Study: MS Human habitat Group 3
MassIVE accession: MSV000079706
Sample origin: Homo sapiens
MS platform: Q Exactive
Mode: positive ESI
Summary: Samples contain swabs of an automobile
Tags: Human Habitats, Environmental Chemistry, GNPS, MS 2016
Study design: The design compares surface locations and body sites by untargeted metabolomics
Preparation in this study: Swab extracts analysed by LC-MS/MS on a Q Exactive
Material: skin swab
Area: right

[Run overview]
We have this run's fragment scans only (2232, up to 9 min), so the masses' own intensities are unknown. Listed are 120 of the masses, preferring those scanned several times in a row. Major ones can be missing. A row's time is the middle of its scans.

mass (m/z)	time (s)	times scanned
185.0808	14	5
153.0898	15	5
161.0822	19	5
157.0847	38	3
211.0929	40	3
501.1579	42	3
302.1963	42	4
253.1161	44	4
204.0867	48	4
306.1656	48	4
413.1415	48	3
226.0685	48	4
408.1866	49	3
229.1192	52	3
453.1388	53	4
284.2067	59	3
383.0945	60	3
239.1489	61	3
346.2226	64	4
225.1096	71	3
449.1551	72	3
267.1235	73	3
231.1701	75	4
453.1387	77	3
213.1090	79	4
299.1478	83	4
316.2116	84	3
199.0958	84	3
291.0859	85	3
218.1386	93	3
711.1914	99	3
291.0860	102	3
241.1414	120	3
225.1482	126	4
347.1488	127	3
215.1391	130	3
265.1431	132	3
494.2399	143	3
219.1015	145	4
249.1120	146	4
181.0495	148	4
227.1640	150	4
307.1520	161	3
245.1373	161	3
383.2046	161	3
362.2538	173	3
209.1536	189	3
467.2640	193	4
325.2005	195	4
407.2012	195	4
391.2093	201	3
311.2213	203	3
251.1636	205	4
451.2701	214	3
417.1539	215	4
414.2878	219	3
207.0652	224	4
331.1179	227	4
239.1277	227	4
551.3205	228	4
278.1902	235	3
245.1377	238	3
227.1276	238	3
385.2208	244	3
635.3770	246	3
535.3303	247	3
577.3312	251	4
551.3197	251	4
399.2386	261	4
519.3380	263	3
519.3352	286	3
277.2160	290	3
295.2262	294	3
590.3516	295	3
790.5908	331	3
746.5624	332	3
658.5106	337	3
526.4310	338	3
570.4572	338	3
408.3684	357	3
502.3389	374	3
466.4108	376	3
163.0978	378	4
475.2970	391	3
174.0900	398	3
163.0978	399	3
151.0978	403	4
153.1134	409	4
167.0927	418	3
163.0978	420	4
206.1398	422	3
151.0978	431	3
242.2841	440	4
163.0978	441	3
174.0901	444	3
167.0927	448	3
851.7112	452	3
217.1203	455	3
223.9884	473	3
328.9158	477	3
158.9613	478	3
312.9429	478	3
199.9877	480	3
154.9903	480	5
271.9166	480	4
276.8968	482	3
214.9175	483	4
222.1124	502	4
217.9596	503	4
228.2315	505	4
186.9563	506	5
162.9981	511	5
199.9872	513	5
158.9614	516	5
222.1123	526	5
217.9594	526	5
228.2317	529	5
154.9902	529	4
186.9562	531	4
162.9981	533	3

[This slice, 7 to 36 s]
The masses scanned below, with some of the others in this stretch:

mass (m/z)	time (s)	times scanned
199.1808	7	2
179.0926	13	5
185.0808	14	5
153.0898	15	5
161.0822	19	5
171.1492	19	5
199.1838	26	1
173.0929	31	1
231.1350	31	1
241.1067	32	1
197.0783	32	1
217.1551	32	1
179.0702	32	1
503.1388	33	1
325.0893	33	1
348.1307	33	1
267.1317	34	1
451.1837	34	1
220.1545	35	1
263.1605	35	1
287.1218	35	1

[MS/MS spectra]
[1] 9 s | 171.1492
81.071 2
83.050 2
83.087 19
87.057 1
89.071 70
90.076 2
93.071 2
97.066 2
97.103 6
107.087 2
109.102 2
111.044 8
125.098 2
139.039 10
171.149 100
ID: Ion C9H19N2O+, likely [M+H]+ of C9H18N2O; structure open.
Peak formulas, by exact mass: 89.071 = C3H9N2O+ loss of C6H10; 171.149 = C9H19N2O+ (precursor)
Structure candidates for C9H18N2O [M+H]+, most likely first: 3-Cyclohexyl-1,1-dimethylurea, CN(C)C(=O)NC1CCCCC1: 0.25; 1-Cyclohexyl-3-ethylurea, CCNC(=O)NC1CCCCC1: 0.05; none of these: 0.70

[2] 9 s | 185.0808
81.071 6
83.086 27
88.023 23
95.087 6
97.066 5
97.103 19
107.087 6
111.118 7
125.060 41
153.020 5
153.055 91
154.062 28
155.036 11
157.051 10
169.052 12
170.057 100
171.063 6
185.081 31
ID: Ion C9H13O4+, likely [M+H]+ of C9H12O4; structure open.
Peak formulas, by exact mass: 83.086 = C6H11+; 125.060 = C7H9O2+ loss of C2H4O2; 153.055 = C8H9O3+ loss of CH4O; 154.062 = C8H10O3+•; 170.057 = C8H10O4+•; 185.081 = C9H13O4+ (precursor)

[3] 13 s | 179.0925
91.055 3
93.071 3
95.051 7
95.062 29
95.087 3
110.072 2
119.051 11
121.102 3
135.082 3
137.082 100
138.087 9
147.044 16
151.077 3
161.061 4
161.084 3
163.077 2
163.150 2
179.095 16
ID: Tentative composition C8H11N4O+. A better scan would help confirm this.
Peak formulas, by exact mass: 137.082 = C6H9N4+ loss of C2H2O; 179.095 = C8H11N4O+ (precursor)

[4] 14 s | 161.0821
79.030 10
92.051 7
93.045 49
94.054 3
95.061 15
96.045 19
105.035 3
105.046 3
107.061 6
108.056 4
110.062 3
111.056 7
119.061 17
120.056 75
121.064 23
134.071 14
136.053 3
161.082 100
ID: Ion formula C8H9N4+; adduct and structure open.
Peak formulas, by exact mass: 79.030 = C4H3N2+ loss of C4H6N2; 93.045 = C5H5N2+ loss of C3H4N2; 95.061 = C5H7N2+ loss of C3H2N2; 107.061 = C6H7N2+ loss of C2H2N2; 108.056 = C5H6N3+ loss of C3H3N; 119.061 = C7H7N2+ loss of CH2N2; 120.056 = C6H6N3+ loss of C2H3N; 121.064 = C6H7N3+•; 134.071 = C7H8N3+ loss of HCN; 161.082 = C8H9N4+ (precursor)

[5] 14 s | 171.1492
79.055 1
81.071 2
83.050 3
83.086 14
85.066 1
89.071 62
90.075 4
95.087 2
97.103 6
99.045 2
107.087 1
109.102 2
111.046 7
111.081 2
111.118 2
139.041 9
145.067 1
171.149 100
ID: Ion C9H19N2O+, likely [M+H]+ of C9H18N2O; structure open.
Peak formulas, by exact mass: 83.086 = C6H11+ loss of C3H8N2O; 89.071 = C3H9N2O+ loss of C6H10; 171.149 = C9H19N2O+ (precursor)
Structure candidates for C9H18N2O [M+H]+, most likely first: 3-Cyclohexyl-1,1-dimethylurea, CN(C)C(=O)NC1CCCCC1: 0.25; 1-Cyclohexyl-3-ethylurea, CCNC(=O)NC1CCCCC1: 0.05; none of these: 0.70

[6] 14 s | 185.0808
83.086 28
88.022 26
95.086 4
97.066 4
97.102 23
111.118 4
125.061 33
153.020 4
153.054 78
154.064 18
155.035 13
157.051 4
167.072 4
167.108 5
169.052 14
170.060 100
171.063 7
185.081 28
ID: Ion C9H13O4+, likely [M+H]+ of C9H12O4; structure open.

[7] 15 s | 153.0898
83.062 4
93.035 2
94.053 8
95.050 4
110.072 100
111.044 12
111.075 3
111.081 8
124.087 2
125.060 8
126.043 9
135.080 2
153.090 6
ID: Ion C9H13O2+, likely [M+H]+ of C9H12O2; structure open.

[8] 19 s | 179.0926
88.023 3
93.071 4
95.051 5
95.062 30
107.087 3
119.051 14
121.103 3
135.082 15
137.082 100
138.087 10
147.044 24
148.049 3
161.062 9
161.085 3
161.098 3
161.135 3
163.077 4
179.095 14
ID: Tentative composition C8H11N4O+. A better scan would help confirm this.
Peak formulas, by exact mass: 137.082 = C6H9N4+ loss of C2H2O; 179.095 = C8H11N4O+ (precursor)

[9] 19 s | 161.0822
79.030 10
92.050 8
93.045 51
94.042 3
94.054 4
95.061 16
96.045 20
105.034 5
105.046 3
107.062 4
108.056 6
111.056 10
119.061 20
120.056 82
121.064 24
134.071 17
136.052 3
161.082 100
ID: Ion formula C8H9N4+; adduct and structure open.
Peak formulas, by exact mass: 79.030 = C4H3N2+ loss of C4H6N2; 92.050 = C6H6N+ loss of C2H3N3; 93.045 = C5H5N2+ loss of C3H4N2; 95.061 = C5H7N2+ loss of C3H2N2; 108.056 = C5H6N3+ loss of C3H3N; 119.061 = C7H7N2+ loss of CH2N2; 120.056 = C6H6N3+ loss of C2H3N; 121.064 = C6H7N3+•; 134.071 = C7H8N3+ loss of HCN; 161.082 = C8H9N4+ (precursor)

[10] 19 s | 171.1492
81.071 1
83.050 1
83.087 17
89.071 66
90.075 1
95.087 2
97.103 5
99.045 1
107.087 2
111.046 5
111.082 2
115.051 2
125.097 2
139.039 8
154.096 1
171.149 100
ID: Ion C9H19N2O+, likely [M+H]+ of C9H18N2O; structure open.
Peak formulas, by exact mass: 89.071 = C3H9N2O+ loss of C6H10; 171.149 = C9H19N2O+ (precursor)
Structure candidates for C9H18N2O [M+H]+, most likely first: 3-Cyclohexyl-1,1-dimethylurea, CN(C)C(=O)NC1CCCCC1: 0.25; 1-Cyclohexyl-3-ethylurea, CCNC(=O)NC1CCCCC1: 0.05; none of these: 0.70

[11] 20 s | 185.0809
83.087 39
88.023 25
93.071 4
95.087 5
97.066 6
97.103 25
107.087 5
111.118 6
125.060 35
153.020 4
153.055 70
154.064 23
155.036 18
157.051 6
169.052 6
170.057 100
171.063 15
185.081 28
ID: Ion C9H13O4+, likely [M+H]+ of C9H12O4; structure open.
Peak formulas, by exact mass: 97.066 = C6H9O+ loss of C3H4O3; 125.060 = C7H9O2+ loss of C2H4O2; 153.055 = C8H9O3+ loss of CH4O; 170.057 = C8H10O4+•; 185.081 = C9H13O4+ (precursor)

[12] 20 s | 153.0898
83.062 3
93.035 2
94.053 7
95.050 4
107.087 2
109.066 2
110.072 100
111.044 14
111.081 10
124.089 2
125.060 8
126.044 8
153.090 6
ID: Ion C9H13O2+, likely [M+H]+ of C9H12O2; structure open.

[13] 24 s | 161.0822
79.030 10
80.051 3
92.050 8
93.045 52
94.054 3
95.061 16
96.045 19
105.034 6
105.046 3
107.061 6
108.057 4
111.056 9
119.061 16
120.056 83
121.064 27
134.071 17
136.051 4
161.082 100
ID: Ion formula C8H9N4+; adduct and structure open.
Peak formulas, by exact mass: 92.050 = C6H6N+ loss of C2H3N3; 93.045 = C5H5N2+ loss of C3H4N2; 95.061 = C5H7N2+ loss of C3H2N2; 107.061 = C6H7N2+ loss of C2H2N2; 119.061 = C7H7N2+ loss of CH2N2; 120.056 = C6H6N3+ loss of C2H3N; 121.064 = C6H7N3+•; 134.071 = C7H8N3+ loss of HCN; 161.082 = C8H9N4+ (precursor)

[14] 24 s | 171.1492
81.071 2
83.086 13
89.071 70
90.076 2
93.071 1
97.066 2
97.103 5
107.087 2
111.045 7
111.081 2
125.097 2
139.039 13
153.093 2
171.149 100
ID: Ion C9H19N2O+, likely [M+H]+ of C9H18N2O; structure open.
Peak formulas, by exact mass: 83.086 = C6H11+ loss of C3H8N2O; 89.071 = C3H9N2O+ loss of C6H10; 171.149 = C9H19N2O+ (precursor)
Structure candidates for C9H18N2O [M+H]+, most likely first: 3-Cyclohexyl-1,1-dimethylurea, CN(C)C(=O)NC1CCCCC1: 0.25; 1-Cyclohexyl-3-ethylurea, CCNC(=O)NC1CCCCC1: 0.05; none of these: 0.70

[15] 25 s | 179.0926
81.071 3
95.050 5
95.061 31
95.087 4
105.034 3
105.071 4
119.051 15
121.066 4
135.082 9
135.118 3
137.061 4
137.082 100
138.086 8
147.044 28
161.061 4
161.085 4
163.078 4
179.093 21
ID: Tentative composition C8H11N4O+. A better scan would help confirm this.
Peak formulas, by exact mass: 95.061 = C5H7N2+ loss of C3H4N2O; 137.082 = C6H9N4+ loss of C2H2O; 179.093 = C8H11N4O+ (precursor)

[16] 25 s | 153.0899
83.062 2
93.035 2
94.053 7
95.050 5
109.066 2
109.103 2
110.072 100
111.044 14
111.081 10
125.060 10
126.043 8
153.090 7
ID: Ion C9H13O2+, likely [M+H]+ of C9H12O2; structure open.

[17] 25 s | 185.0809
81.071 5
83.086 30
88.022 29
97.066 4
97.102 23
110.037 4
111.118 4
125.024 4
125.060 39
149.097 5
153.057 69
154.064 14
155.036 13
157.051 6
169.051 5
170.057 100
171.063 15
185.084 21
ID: Ion C9H13O4+, likely [M+H]+ of C9H12O4; structure open.
Peak formulas, by exact mass: 81.071 = C6H9+; 83.086 = C6H11+; 97.102 = C7H13+ loss of C2O4; 125.024 = C6H5O3+ loss of C3H8O; 125.060 = C7H9O2+ loss of C2H4O2; 157.051 = C7H9O4+ loss of C2H4; 170.057 = C8H10O4+•

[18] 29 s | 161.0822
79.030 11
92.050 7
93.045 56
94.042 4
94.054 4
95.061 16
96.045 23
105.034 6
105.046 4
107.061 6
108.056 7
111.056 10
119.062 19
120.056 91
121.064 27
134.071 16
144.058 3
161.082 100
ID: Ion formula C8H9N4+; adduct and structure open.
Peak formulas, by exact mass: 92.050 = C6H6N+ loss of C2H3N3; 93.045 = C5H5N2+ loss of C3H4N2; 95.061 = C5H7N2+ loss of C3H2N2; 107.061 = C6H7N2+ loss of C2H2N2; 108.056 = C5H6N3+ loss of C3H3N; 120.056 = C6H6N3+ loss of C2H3N; 121.064 = C6H7N3+•; 134.071 = C7H8N3+ loss of HCN; 161.082 = C8H9N4+ (precursor)

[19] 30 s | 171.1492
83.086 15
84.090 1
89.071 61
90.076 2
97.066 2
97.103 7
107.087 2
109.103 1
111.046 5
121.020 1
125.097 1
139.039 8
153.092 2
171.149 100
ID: Ion C9H19N2O+, likely [M+H]+ of C9H18N2O; structure open.
Peak formulas, by exact mass: 83.086 = C6H11+ loss of C3H8N2O; 89.071 = C3H9N2O+ loss of C6H10; 171.149 = C9H19N2O+ (precursor)
Structure candidates for C9H18N2O [M+H]+, most likely first: 3-Cyclohexyl-1,1-dimethylurea, CN(C)C(=O)NC1CCCCC1: 0.25; 1-Cyclohexyl-3-ethylurea, CCNC(=O)NC1CCCCC1: 0.05; none of these: 0.70

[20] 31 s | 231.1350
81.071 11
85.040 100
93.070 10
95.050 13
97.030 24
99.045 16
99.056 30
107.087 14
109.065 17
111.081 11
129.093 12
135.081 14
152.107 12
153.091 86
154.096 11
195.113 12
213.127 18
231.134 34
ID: Tentative composition C15H19O2+.

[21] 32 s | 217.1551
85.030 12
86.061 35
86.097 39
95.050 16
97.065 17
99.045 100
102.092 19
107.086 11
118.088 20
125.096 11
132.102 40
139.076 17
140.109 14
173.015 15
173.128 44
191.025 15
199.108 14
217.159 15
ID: Tentative formulas, best first: C10H21N2O3+, score 0.66. Top candidate: [M+H]+ of C10H20N2O3. Under C10H21N2O3+: assigned product ions: 173.128 C8H17N2O2+, 139.076 C8H11O2+, 132.102 C6H14NO2+, 107.086 C8H11+, 102.092 C5H12NO+, 99.045 C5H7O2+, 97.065 C6H9O+, 95.050 C6H7O+, 86.097 C5H12N+, 86.061 C4H8NO+. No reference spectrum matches.

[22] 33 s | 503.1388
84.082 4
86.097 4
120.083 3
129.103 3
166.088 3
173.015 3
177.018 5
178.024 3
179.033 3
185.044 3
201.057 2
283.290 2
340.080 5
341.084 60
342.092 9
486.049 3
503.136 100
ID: Ion C19H28NaO14+, likely [M+Na]+ of C19H28O14; structure open. Class: Organooxygen compounds.
Peak formulas, by exact mass: 177.018 = C9H5O4+; 179.033 = C7H8NaO4+; 185.044 = C8H9O5+; 341.084 = C13H18NaO9+; 342.092 = C13H19NaO9+•; 503.136 = C19H28NaO14+ (precursor)
Structure candidates for C19H28O14 [M+Na]+, most likely first: COc1cc(O)cc(OC2OC(CO)C(O)C(O)C2O)c1OC1OC(CO)C(O)C(O)C1O (in silico): 0.11; COc1c(OC2OC(CO)C(O)C(O)C2O)ccc(OC2OC(CO)C(O)C(O)C2O)c1O (in silico): 0.04; COc1cc(OC2OC(CO)C(O)C(O)C2O)cc(O)c1OC1OC(CO)C(O)C(O)C1O (in silico): 0.04; none of these: 0.81

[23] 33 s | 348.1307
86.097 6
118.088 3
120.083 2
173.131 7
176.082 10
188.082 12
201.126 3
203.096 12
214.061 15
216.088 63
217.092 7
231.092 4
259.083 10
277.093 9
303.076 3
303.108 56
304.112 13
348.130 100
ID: [M+H]+ of C15H17N5O5: Kinetin Riboside, OCC1OC(n2cnc3c(NCc4ccco4)ncnc32)C(O)C1O, or an isomer much like it.
Peak formulas, by exact mass: 86.097 = C5H12N+; 176.082 = C9H10N3O+; 188.082 = C10H10N3O+; 214.061 = C11H8N3O2+; 216.088 = C10H10N5O+; 259.083 = C12H11N4O3+ loss of C3H7NO2; 277.093 = C12H13N4O4+ loss of C3H5NO; 303.108 = C14H15N4O4+ loss of CH3NO; 348.130 = C15H18N5O5+ (precursor)
Structure candidates for C15H17N5O5 [M+H]+, most likely first: Kinetin Riboside, OCC1OC(n2cnc3c(NCc4ccco4)ncnc32)C(O)C1O: 0.48; CC#Cc1nc(N)c2c(C(N)=O)cn(C3OC(CO)C(O)C3O)c2n1: 0.06; none of these: 0.46

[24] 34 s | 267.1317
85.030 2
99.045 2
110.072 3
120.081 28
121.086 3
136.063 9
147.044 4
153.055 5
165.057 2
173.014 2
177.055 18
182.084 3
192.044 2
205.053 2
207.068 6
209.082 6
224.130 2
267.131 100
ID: No formula scored well. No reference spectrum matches.

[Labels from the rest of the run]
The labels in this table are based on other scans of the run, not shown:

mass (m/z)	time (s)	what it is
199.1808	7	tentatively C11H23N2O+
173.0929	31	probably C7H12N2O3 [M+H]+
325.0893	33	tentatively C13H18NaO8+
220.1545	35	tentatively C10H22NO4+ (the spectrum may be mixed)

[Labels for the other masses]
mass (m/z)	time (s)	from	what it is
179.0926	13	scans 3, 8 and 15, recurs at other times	tentatively C8H11N4O+ (perhaps background, or a peak's tail)
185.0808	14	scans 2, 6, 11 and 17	probably C9H12O4 [M+H]+
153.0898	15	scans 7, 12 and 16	probably C9H12O2 [M+H]+
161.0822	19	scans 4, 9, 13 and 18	C8H9N4+
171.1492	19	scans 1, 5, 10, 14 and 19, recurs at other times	probably C9H18N2O [M+H]+ (perhaps background, or a peak's tail)
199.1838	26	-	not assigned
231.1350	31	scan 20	tentatively C15H19O2+
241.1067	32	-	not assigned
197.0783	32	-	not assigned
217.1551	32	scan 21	not assigned
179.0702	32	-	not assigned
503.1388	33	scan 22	probably C19H28O14 [M+Na]+
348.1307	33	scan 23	Kinetin Riboside or an isomer, C15H17N5O5 [M+H]+
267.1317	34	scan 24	not assigned
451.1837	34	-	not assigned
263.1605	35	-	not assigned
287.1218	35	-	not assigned